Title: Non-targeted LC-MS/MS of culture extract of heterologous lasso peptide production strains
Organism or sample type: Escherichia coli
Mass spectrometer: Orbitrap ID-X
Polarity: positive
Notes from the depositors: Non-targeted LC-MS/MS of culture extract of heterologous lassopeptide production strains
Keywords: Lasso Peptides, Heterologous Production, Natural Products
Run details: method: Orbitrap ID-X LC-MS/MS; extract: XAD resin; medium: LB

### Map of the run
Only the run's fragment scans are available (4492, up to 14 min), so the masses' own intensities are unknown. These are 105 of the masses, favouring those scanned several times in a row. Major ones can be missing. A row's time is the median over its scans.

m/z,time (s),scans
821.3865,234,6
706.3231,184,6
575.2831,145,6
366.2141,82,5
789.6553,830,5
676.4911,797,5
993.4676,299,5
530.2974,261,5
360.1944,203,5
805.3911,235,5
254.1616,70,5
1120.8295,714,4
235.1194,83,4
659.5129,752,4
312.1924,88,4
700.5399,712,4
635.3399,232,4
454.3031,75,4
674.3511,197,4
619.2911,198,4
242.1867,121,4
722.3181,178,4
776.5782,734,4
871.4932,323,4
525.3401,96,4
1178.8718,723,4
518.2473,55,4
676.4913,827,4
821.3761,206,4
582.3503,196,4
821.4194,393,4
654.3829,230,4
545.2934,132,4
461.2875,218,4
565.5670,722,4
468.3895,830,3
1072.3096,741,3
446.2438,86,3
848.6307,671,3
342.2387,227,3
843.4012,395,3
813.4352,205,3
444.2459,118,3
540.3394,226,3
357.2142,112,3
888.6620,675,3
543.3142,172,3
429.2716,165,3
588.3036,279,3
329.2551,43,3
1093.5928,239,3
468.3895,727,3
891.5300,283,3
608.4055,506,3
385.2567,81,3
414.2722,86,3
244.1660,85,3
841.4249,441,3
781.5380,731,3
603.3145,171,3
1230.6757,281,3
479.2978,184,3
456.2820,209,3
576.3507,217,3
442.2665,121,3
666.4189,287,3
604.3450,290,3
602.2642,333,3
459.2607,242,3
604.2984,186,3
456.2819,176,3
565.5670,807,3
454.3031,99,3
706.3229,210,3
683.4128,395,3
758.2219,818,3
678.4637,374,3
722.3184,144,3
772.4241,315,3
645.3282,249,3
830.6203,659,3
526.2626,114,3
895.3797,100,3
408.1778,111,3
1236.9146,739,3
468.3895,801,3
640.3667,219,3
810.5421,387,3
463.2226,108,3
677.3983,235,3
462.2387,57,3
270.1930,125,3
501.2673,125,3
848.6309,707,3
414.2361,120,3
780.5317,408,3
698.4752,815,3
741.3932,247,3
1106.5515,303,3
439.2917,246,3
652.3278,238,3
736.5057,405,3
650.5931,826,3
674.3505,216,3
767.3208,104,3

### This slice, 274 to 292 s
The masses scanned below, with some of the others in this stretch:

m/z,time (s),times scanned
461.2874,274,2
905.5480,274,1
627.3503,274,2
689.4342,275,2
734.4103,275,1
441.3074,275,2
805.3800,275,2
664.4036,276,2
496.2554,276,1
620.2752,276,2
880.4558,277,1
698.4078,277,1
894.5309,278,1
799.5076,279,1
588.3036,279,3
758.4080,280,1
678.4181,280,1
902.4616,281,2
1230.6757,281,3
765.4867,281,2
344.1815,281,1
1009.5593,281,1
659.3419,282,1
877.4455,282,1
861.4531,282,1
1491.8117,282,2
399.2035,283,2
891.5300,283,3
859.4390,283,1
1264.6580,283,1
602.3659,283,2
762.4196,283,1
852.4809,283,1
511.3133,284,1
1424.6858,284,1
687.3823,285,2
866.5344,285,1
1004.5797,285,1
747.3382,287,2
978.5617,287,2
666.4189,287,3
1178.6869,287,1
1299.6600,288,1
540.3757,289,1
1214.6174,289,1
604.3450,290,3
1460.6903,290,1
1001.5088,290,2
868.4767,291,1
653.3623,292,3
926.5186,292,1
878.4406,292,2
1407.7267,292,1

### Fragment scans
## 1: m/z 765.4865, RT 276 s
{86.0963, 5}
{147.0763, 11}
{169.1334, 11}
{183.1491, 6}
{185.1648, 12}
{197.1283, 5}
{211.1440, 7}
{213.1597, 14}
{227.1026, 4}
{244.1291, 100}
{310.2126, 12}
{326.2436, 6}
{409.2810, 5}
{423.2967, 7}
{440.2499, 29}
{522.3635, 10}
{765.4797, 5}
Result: Ion C37H65N8O9+, likely [M+H]+ of C37H64N8O9; structure open.
Peak formulas, by exact mass:
  765.4797 C37H65N8O9+ (precursor)
  440.2499 C20H34N5O6+
  326.2436 C17H32N3O3+
  310.2126 C16H28N3O3+
  244.1291 C10H18N3O4+
  227.1026 C10H15N2O4+
  213.1597 C11H21N2O2+
  211.1440 C11H19N2O2+
  197.1283 C10H17N2O2+
  185.1648 C10H21N2O+
  183.1491 C10H19N2O+
  169.1334 C9H17N2O+
  147.0763 C5H11N2O3+
  86.0963 C5H12N+

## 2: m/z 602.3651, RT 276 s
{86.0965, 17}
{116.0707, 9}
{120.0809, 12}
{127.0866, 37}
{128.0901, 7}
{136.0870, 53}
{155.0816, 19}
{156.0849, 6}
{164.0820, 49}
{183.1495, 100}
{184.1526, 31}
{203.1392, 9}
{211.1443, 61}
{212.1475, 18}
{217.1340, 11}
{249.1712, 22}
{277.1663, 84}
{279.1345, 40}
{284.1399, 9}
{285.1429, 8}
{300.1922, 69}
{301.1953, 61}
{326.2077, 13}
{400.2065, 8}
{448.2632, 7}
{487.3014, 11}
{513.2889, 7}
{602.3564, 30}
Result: Ranked ion formulas (unconfirmed): C29H52N3O10+ 0.39. Fragments with one fitting formula: 155.0816 C7H11N2O2+, 136.0870 C7H10N3+, 127.0866 C6H11N2O+, 120.0809 C8H10N+, 116.0707 C5H10NO2+, 86.0965 C5H12N+. Often a marker: 86.0965 (leucine or isoleucine immonium); isomers are possible.

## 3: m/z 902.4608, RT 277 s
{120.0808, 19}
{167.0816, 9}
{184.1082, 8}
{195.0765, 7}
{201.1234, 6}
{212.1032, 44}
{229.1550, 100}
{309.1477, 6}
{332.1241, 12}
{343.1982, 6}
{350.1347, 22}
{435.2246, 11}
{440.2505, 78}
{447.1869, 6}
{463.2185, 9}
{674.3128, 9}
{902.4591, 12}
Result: [M+H]+ of C42H63N9O13; a weak lead is CCC(C)C(NC(=O)C1CCCN1C(=O)C(CC(N)=O)NC(=O)C1CCCN1C(=O)C(NC(=O)C(CC(=O)O)NC(=O)C(CO)NC(=O)C(N)Cc1ccccc1)C(C)CC)C(=O)O or something close to it. Class: Peptidomimetics.
Ranked candidates for C42H63N9O13 [M+H]+:
  CCC(C)C(NC(=O)C1CCCN1C(=O)C(CC(N)=O)NC(=O)C1CCCN1C(=O)C(NC(=O)C(CC(=O)O)NC(=O)C(CO)NC(=O)C(N)Cc1ccccc1)C(C)CC)C(=O)O 28%
  something else 72%
Peak formulas, by exact mass:
  902.4591 C42H64N9O13+ (precursor)
  309.1477 C20H21O3+
  229.1550 C11H21N2O3+
  212.1032 C9H14N3O3+
  201.1234 C9H17N2O3+
  195.0765 C9H11N2O3+
  184.1082 C8H14N3O2+
  167.0816 C8H11N2O2+
  120.0808 C8H10N+

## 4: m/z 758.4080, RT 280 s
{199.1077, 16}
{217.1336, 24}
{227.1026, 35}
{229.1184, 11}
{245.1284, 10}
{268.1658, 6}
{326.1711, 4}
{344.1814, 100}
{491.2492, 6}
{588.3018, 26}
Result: Ion C37H56N7O10+, likely [M+H]+ of C37H55N7O10; structure open. Class: Carboxylic acids and derivatives.
Ranked candidates for C37H55N7O10 [M+H]+:
  CC(NC(=O)C(N)C(C)C)C(=O)N1CCCC1C(=O)NC(Cc1ccccc1)C(=O)N1CCCC1C(=O)NC(CCC(=O)O)C(=O)NC(C(=O)O)C(C)C (in silico) 22%
  something else 78%
Peak formulas, by exact mass:
  588.3018 C29H42N5O8+
  491.2492 C24H35N4O7+
  344.1814 C15H26N3O6+
  268.1658 C13H22N3O3+
  245.1284 C14H17N2O2+
  229.1184 C10H17N2O4+
  227.1026 C10H15N2O4+
  217.1336 C13H17N2O+
  199.1077 C9H15N2O3+

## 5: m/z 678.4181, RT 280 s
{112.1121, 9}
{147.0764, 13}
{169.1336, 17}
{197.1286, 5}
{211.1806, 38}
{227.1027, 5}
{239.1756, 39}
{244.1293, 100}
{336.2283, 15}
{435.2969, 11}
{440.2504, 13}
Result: Best ion formula, uncertain: C33H56N7O8+.
Peak formulas, by exact mass:
  440.2504 C20H34N5O6+
  336.2283 C18H30N3O3+
  244.1293 C10H18N3O4+
  239.1756 C13H23N2O2+
  227.1027 C10H15N2O4+
  211.1806 C12H23N2O+
  197.1286 C10H17N2O2+
  169.1336 C9H17N2O+
  147.0764 C5H11N2O3+
  112.1121 C7H14N+

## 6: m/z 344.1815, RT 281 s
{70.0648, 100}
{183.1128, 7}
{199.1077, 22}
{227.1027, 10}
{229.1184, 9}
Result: [M+H]+ of C15H25N3O6; a weak lead is Pro-Glu-Val, CC(C)C(NC(=O)C(CCC(=O)O)NC(=O)C1CCCN1)C(=O)O or something close to it. Class: Carboxylic acids and derivatives.
Ranked candidates for C15H25N3O6 [M+H]+:
  Pro-Glu-Val, CC(C)C(NC(=O)C(CCC(=O)O)NC(=O)C1CCCN1)C(=O)O 45%
  something else 55%
Peak formulas, by exact mass:
  229.1184 C10H17N2O4+
  227.1027 C10H15N2O4+
  199.1077 C9H15N2O3+
  183.1128 C9H15N2O2+
  70.0648 C4H8N+

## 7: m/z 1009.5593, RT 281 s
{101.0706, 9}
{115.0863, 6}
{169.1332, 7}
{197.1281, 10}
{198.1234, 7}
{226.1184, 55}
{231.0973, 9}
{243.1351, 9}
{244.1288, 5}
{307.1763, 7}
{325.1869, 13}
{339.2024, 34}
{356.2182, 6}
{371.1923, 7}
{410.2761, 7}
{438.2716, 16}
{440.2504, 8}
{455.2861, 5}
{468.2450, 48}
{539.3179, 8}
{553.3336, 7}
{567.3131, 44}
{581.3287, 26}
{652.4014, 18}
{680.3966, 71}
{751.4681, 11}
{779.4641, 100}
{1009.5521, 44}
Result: Fragments with one fitting formula: 115.0863 C5H11N2O+, 101.0706 C4H9N2O+.

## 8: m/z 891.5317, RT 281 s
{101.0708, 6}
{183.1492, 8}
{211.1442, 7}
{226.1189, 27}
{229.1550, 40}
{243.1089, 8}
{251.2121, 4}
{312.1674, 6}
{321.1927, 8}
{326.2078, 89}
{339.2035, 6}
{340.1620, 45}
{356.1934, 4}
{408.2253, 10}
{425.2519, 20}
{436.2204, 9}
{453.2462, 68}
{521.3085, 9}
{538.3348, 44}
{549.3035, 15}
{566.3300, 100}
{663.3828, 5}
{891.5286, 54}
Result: [M+H]+ of C42H70N10O11; a weak lead is CCC(C)C(NC(=O)C(CC(N)=O)NC(=O)C(CCC(N)=O)NC(=O)C1CCCN1C(=O)C(N)CC(C)C)C(=O)N1CCCC1C(=O)N1CCCC1C(=O)NC(CC(C)C)C(=O)O or something close to it.
Ranked candidates for C42H70N10O11 [M+H]+:
  CCC(C)C(NC(=O)C(CC(N)=O)NC(=O)C(CCC(N)=O)NC(=O)C1CCCN1C(=O)C(N)CC(C)C)C(=O)N1CCCC1C(=O)N1CCCC1C(=O)NC(CC(C)C)C(=O)O 13%
  something else 87%
Peak formulas, by exact mass:
  891.5286 C42H71N10O11+ (precursor)
  321.1927 C16H25N4O3+
  251.2121 C15H27N2O+
  243.1089 C9H15N4O4+
  229.1550 C11H21N2O3+
  226.1189 C10H16N3O3+
  211.1442 C11H19N2O2+
  183.1492 C10H19N2O+
  101.0708 C4H9N2O+

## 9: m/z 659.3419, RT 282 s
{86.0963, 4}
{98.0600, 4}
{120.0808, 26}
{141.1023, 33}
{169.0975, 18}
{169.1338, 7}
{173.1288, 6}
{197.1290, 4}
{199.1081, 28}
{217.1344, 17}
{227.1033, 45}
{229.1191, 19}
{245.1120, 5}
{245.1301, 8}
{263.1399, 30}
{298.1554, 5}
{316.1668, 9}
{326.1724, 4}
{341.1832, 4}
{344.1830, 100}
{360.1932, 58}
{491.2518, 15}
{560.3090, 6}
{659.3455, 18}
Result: Ion C32H47N6O9+, likely [M+H]+ of C32H46N6O9; structure open. Class: Carboxylic acids and derivatives. This scan alone may not settle the call.
Ranked candidates for C32H46N6O9 [M+H]+:
  CC(N)C(=O)N1CCCC1C(=O)NC(Cc1ccccc1)C(=O)N1CCCC1C(=O)NC(CCC(=O)O)C(=O)NC(C(=O)O)C(C)C (in silico) 19%
  something else 81%
Peak formulas, by exact mass:
  659.3455 C32H47N6O9+ (precursor)
  560.3090 C28H42N5O7+
  298.1554 C17H20N3O2+
  263.1399 C14H19N2O3+
  217.1344 C13H17N2O+
  199.1081 C9H15N2O3+
  197.1290 C10H17N2O2+
  173.1288 C8H17N2O2+
  169.1338 C9H17N2O+
  169.0975 C8H13N2O2+
  141.1023 C7H13N2O+
  120.0808 C8H10N+
  98.0600 C5H8NO+
  86.0963 C5H12N+

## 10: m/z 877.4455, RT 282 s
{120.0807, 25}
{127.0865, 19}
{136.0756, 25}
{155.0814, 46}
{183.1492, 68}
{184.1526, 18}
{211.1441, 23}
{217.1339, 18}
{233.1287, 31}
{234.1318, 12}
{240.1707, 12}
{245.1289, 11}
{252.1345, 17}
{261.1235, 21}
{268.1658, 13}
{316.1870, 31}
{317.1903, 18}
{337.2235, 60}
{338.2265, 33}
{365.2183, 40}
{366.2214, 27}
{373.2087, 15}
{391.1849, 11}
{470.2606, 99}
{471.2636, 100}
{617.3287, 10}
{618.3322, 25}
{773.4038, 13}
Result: Ion C44H61N8O11+, likely [M+H]+ of C44H60N8O11; structure open.
Peak formulas, by exact mass:
  471.2636 C30H35N2O3+
  366.2214 C27H28N+
  337.2235 C17H29N4O3+
  268.1658 C13H22N3O3+
  261.1235 C14H17N2O3+
  252.1345 C12H18N3O3+
  245.1289 C14H17N2O2+
  240.1707 C12H22N3O2+
  233.1287 C13H17N2O2+
  217.1339 C13H17N2O+
  211.1441 C11H19N2O2+
  183.1492 C10H19N2O+
  155.0814 C7H11N2O2+
  136.0756 C8H10NO+
  127.0865 C6H11N2O+
  120.0807 C8H10N+

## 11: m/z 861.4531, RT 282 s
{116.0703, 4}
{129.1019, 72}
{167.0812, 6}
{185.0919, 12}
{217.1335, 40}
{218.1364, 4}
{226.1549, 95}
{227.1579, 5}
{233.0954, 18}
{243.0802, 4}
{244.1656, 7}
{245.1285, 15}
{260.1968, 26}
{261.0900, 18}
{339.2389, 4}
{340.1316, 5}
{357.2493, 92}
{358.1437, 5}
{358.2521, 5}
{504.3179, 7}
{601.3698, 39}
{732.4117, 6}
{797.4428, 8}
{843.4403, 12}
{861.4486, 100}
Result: Mass differences fit H2O to 843.4403. Fragments with one fitting formula: 167.0812 C8H11N2O2+, 129.1019 C6H13N2O+.

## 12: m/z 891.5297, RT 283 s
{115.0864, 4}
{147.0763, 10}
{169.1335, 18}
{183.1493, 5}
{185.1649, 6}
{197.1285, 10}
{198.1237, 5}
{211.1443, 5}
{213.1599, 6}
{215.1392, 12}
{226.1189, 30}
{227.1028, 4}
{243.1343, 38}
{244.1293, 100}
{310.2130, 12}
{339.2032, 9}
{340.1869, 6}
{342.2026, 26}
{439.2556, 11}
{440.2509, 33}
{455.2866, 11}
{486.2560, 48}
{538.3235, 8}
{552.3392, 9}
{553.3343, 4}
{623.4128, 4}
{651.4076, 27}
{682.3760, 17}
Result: [M+H]+ of C42H70N10O11; a weak lead is CCC(C)C(NC(=O)C(CC(N)=O)NC(=O)C(CCC(N)=O)NC(=O)C1CCCN1C(=O)C(N)CC(C)C)C(=O)N1CCCC1C(=O)N1CCCC1C(=O)NC(CC(C)C)C(=O)O or something close to it. This scan alone may not settle the call.
Ranked candidates for C42H70N10O11 [M+H]+:
  CCC(C)C(NC(=O)C(CC(N)=O)NC(=O)C(CCC(N)=O)NC(=O)C1CCCN1C(=O)C(N)CC(C)C)C(=O)N1CCCC1C(=O)N1CCCC1C(=O)NC(CC(C)C)C(=O)O 10%
  something else 90%
Peak formulas, by exact mass:
  682.3760 C31H52N7O10+
  310.2130 C16H28N3O3+
  244.1293 C10H18N3O4+
  227.1028 C10H15N2O4+
  226.1189 C10H16N3O3+
  215.1392 C10H19N2O3+
  213.1599 C11H21N2O2+
  211.1443 C11H19N2O2+
  198.1237 C9H16N3O2+
  197.1285 C10H17N2O2+
  185.1649 C10H21N2O+
  183.1493 C10H19N2O+
  169.1335 C9H17N2O+
  147.0763 C5H11N2O3+
  115.0864 C5H11N2O+

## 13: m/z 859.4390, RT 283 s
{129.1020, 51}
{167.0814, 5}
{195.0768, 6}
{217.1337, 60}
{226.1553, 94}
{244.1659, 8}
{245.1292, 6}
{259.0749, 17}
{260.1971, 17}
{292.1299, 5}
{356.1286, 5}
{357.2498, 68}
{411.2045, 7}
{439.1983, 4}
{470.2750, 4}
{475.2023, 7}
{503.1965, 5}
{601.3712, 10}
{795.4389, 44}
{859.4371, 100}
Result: Best ion formula, uncertain: C44H59N8O10+. This ion alone may not settle the call.
Peak formulas, by exact mass:
  859.4371 C44H59N8O10+ (precursor)
  503.1965 C32H27N2O4+
  411.2045 C23H23N8+
  260.1971 C12H26N3O3+
  245.1292 C14H17N2O2+
  244.1659 C11H22N3O3+
  226.1553 C11H20N3O2+
  217.1337 C13H17N2O+
  195.0768 C9H11N2O3+
  167.0814 C8H11N2O2+
  129.1020 C6H13N2O+

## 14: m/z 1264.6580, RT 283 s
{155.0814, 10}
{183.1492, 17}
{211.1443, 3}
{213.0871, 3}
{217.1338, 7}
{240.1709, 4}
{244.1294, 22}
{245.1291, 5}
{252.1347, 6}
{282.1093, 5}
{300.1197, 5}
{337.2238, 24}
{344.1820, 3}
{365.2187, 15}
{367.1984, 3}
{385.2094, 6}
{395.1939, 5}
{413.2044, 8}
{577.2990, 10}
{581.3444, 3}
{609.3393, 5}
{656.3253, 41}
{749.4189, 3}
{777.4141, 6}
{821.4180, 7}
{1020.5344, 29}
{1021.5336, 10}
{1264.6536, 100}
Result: Fragments with one fitting formula: 155.0814 C7H11N2O2+.

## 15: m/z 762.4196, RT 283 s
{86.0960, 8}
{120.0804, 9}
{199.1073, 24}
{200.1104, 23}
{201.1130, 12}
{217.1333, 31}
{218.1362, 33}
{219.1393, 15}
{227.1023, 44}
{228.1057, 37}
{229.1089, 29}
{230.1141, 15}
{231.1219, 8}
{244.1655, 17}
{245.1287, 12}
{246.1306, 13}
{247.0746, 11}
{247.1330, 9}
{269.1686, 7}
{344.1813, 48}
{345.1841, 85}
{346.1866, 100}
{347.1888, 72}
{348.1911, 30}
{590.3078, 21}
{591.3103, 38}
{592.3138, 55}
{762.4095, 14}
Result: Fragments with one fitting formula: 120.0804 C8H10N+, 86.0960 C5H12N+.

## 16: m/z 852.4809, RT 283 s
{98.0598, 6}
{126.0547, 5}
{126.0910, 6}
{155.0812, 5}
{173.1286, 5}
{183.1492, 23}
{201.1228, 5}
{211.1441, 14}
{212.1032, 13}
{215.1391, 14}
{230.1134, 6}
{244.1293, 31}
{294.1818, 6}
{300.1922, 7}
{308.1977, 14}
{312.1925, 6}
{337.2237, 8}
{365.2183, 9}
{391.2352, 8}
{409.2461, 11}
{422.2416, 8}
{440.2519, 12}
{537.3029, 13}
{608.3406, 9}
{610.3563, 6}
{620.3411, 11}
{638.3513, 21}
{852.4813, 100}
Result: Best ion formula, uncertain: C39H66N9O12+.
Peak formulas, by exact mass:
  852.4813 C39H66N9O12+ (precursor)
  422.2416 C21H28N9O+
  337.2237 C17H29N4O3+
  308.1977 C16H26N3O3+
  294.1818 C15H24N3O3+
  244.1293 C10H18N3O4+
  230.1134 C9H16N3O4+
  215.1391 C10H19N2O3+
  212.1032 C9H14N3O3+
  211.1441 C11H19N2O2+
  201.1228 C9H17N2O3+
  183.1492 C10H19N2O+
  173.1286 C8H17N2O2+
  155.0812 C7H11N2O2+
  126.0910 C7H12NO+
  126.0547 C6H8NO2+
  98.0598 C5H8NO+

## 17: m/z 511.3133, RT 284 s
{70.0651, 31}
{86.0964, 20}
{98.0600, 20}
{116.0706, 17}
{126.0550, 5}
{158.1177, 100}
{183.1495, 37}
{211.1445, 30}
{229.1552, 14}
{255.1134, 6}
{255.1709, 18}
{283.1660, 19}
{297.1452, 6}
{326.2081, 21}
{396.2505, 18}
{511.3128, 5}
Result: Ranked ion formulas (unconfirmed): C25H43N4O7+ 0.15. Fragments with one fitting formula: 158.1177 C8H16NO2+, 126.0550 C6H8NO2+, 116.0706 C5H10NO2+, 98.0600 C5H8NO+, 86.0964 C5H12N+, 70.0651 C4H8N+. Often a marker: 86.0964 (leucine or isoleucine immonium), 70.0651 (proline immonium); isomers are possible.

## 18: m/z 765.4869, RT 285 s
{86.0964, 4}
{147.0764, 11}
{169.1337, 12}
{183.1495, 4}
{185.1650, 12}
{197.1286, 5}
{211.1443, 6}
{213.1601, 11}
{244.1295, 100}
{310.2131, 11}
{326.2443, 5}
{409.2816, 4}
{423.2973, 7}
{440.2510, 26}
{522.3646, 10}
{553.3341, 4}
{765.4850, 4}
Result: Ion C37H65N8O9+, likely [M+H]+ of C37H64N8O9; structure open.
Peak formulas, by exact mass:
  765.4850 C37H65N8O9+ (precursor)
  553.3341 C26H45N6O7+
  440.2510 C20H34N5O6+
  326.2443 C17H32N3O3+
  310.2131 C16H28N3O3+
  213.1601 C11H21N2O2+
  211.1443 C11H19N2O2+
  197.1286 C10H17N2O2+
  185.1650 C10H21N2O+
  183.1495 C10H19N2O+
  169.1337 C9H17N2O+
  147.0764 C5H11N2O3+
  86.0964 C5H12N+

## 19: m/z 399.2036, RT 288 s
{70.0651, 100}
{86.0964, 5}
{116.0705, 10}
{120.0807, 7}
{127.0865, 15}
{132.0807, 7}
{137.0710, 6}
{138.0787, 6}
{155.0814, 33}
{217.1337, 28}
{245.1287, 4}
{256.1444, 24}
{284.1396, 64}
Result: Ion C21H27N4O4+, likely [M+H]+ of C21H26N4O4; structure open.
Peak formulas, by exact mass:
  284.1396 C16H18N3O2+
  256.1444 C15H18N3O+
  245.1287 C14H17N2O2+
  217.1337 C13H17N2O+
  155.0814 C7H11N2O2+
  137.0710 C7H9N2O+
  132.0807 C9H10N+
  127.0865 C6H11N2O+
  120.0807 C8H10N+
  116.0705 C5H10NO2+
  86.0964 C5H12N+
  70.0651 C4H8N+

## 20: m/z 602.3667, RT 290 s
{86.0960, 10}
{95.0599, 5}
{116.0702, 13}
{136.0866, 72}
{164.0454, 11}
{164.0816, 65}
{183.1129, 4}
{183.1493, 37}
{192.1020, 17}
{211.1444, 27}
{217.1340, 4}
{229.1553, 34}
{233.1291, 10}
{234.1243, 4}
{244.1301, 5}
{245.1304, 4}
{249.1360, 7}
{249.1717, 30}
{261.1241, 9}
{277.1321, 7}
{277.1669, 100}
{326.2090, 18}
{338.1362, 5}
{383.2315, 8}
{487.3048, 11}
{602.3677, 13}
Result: Fragments with one fitting formula: 136.0866 C7H10N3+, 116.0702 C5H10NO2+, 86.0960 C5H12N+.

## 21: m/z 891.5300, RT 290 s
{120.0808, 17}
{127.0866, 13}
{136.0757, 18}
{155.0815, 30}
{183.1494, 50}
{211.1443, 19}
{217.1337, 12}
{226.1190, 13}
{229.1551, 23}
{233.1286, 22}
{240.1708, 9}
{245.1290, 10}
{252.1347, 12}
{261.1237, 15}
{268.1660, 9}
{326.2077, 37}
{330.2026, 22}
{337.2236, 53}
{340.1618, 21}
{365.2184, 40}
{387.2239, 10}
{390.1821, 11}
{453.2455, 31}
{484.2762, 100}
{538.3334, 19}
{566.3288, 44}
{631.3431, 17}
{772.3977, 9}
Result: Ion C42H71N10O11+, likely [M+H]+ of C42H70N10O11; structure open.
Peak formulas, by exact mass:
  337.2236 C17H29N4O3+
  268.1660 C13H22N3O3+
  261.1237 C14H17N2O3+
  252.1347 C12H18N3O3+
  245.1290 C14H17N2O2+
  240.1708 C12H22N3O2+
  233.1286 C13H17N2O2+
  229.1551 C11H21N2O3+
  226.1190 C10H16N3O3+
  217.1337 C13H17N2O+
  211.1443 C11H19N2O2+
  183.1494 C10H19N2O+
  155.0815 C7H11N2O2+
  136.0757 C8H10NO+
  127.0866 C6H11N2O+
  120.0808 C8H10N+

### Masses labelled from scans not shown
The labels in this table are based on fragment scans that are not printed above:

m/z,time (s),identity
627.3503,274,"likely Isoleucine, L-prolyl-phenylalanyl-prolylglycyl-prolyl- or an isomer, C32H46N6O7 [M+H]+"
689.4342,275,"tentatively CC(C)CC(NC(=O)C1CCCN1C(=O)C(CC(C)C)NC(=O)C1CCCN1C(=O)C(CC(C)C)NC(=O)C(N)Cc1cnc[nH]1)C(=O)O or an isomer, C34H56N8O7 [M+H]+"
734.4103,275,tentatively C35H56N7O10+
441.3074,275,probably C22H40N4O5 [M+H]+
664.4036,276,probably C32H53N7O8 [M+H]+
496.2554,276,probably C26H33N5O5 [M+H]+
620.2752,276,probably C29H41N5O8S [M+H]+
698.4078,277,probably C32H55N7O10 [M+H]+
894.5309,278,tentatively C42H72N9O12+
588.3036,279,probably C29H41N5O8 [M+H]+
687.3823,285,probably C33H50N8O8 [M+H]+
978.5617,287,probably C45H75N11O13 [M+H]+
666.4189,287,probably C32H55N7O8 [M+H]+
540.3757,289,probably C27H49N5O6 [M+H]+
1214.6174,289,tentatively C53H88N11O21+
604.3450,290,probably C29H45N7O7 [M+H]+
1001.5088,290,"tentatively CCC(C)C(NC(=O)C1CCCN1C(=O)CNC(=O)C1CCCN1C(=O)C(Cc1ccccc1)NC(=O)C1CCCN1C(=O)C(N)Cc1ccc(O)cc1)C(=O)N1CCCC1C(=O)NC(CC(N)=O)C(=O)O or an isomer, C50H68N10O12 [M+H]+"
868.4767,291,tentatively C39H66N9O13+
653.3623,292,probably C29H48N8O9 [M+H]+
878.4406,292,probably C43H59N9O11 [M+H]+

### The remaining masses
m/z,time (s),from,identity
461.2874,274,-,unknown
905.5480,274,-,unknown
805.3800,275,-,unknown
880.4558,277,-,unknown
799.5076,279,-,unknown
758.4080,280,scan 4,probably C37H55N7O10 [M+H]+
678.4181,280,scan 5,tentatively C33H56N7O8+
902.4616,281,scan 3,"tentatively CCC(C)C(NC(=O)C1CCCN1C(=O)C(CC(N)=O)NC(=O)C1CCCN1C(=O)C(NC(=O)C(CC(=O)O)NC(=O)C(CO)NC(=O)C(N)Cc1ccccc1)C(C)CC)C(=O)O or an isomer, C42H63N9O13 [M+H]+"
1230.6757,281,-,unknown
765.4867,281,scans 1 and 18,probably C37H64N8O9 [M+H]+
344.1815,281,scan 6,"tentatively Pro-Glu-Val or an isomer, C15H25N3O6 [M+H]+"
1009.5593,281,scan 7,unknown
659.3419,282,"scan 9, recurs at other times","probably C32H46N6O9 [M+H]+ (perhaps background, or a peak's tail)"
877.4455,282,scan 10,probably C44H60N8O11 [M+H]+
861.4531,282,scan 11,unknown
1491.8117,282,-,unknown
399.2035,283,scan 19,probably C21H26N4O4 [M+H]+
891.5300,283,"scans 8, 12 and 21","tentatively CCC(C)C(NC(=O)C(CC(N)=O)NC(=O)C(CCC(N)=O)NC(=O)C1CCCN1C(=O)C(N)CC(C)C)C(=O)N1CCCC1C(=O)N1CCCC1C(=O)NC(CC(C)C)C(=O)O or an isomer, C42H70N10O11 [M+H]+"
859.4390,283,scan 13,tentatively C44H59N8O10+
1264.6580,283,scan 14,unknown
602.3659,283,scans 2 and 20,unknown
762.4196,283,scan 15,unknown
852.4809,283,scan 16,tentatively C39H66N9O12+
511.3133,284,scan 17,unknown
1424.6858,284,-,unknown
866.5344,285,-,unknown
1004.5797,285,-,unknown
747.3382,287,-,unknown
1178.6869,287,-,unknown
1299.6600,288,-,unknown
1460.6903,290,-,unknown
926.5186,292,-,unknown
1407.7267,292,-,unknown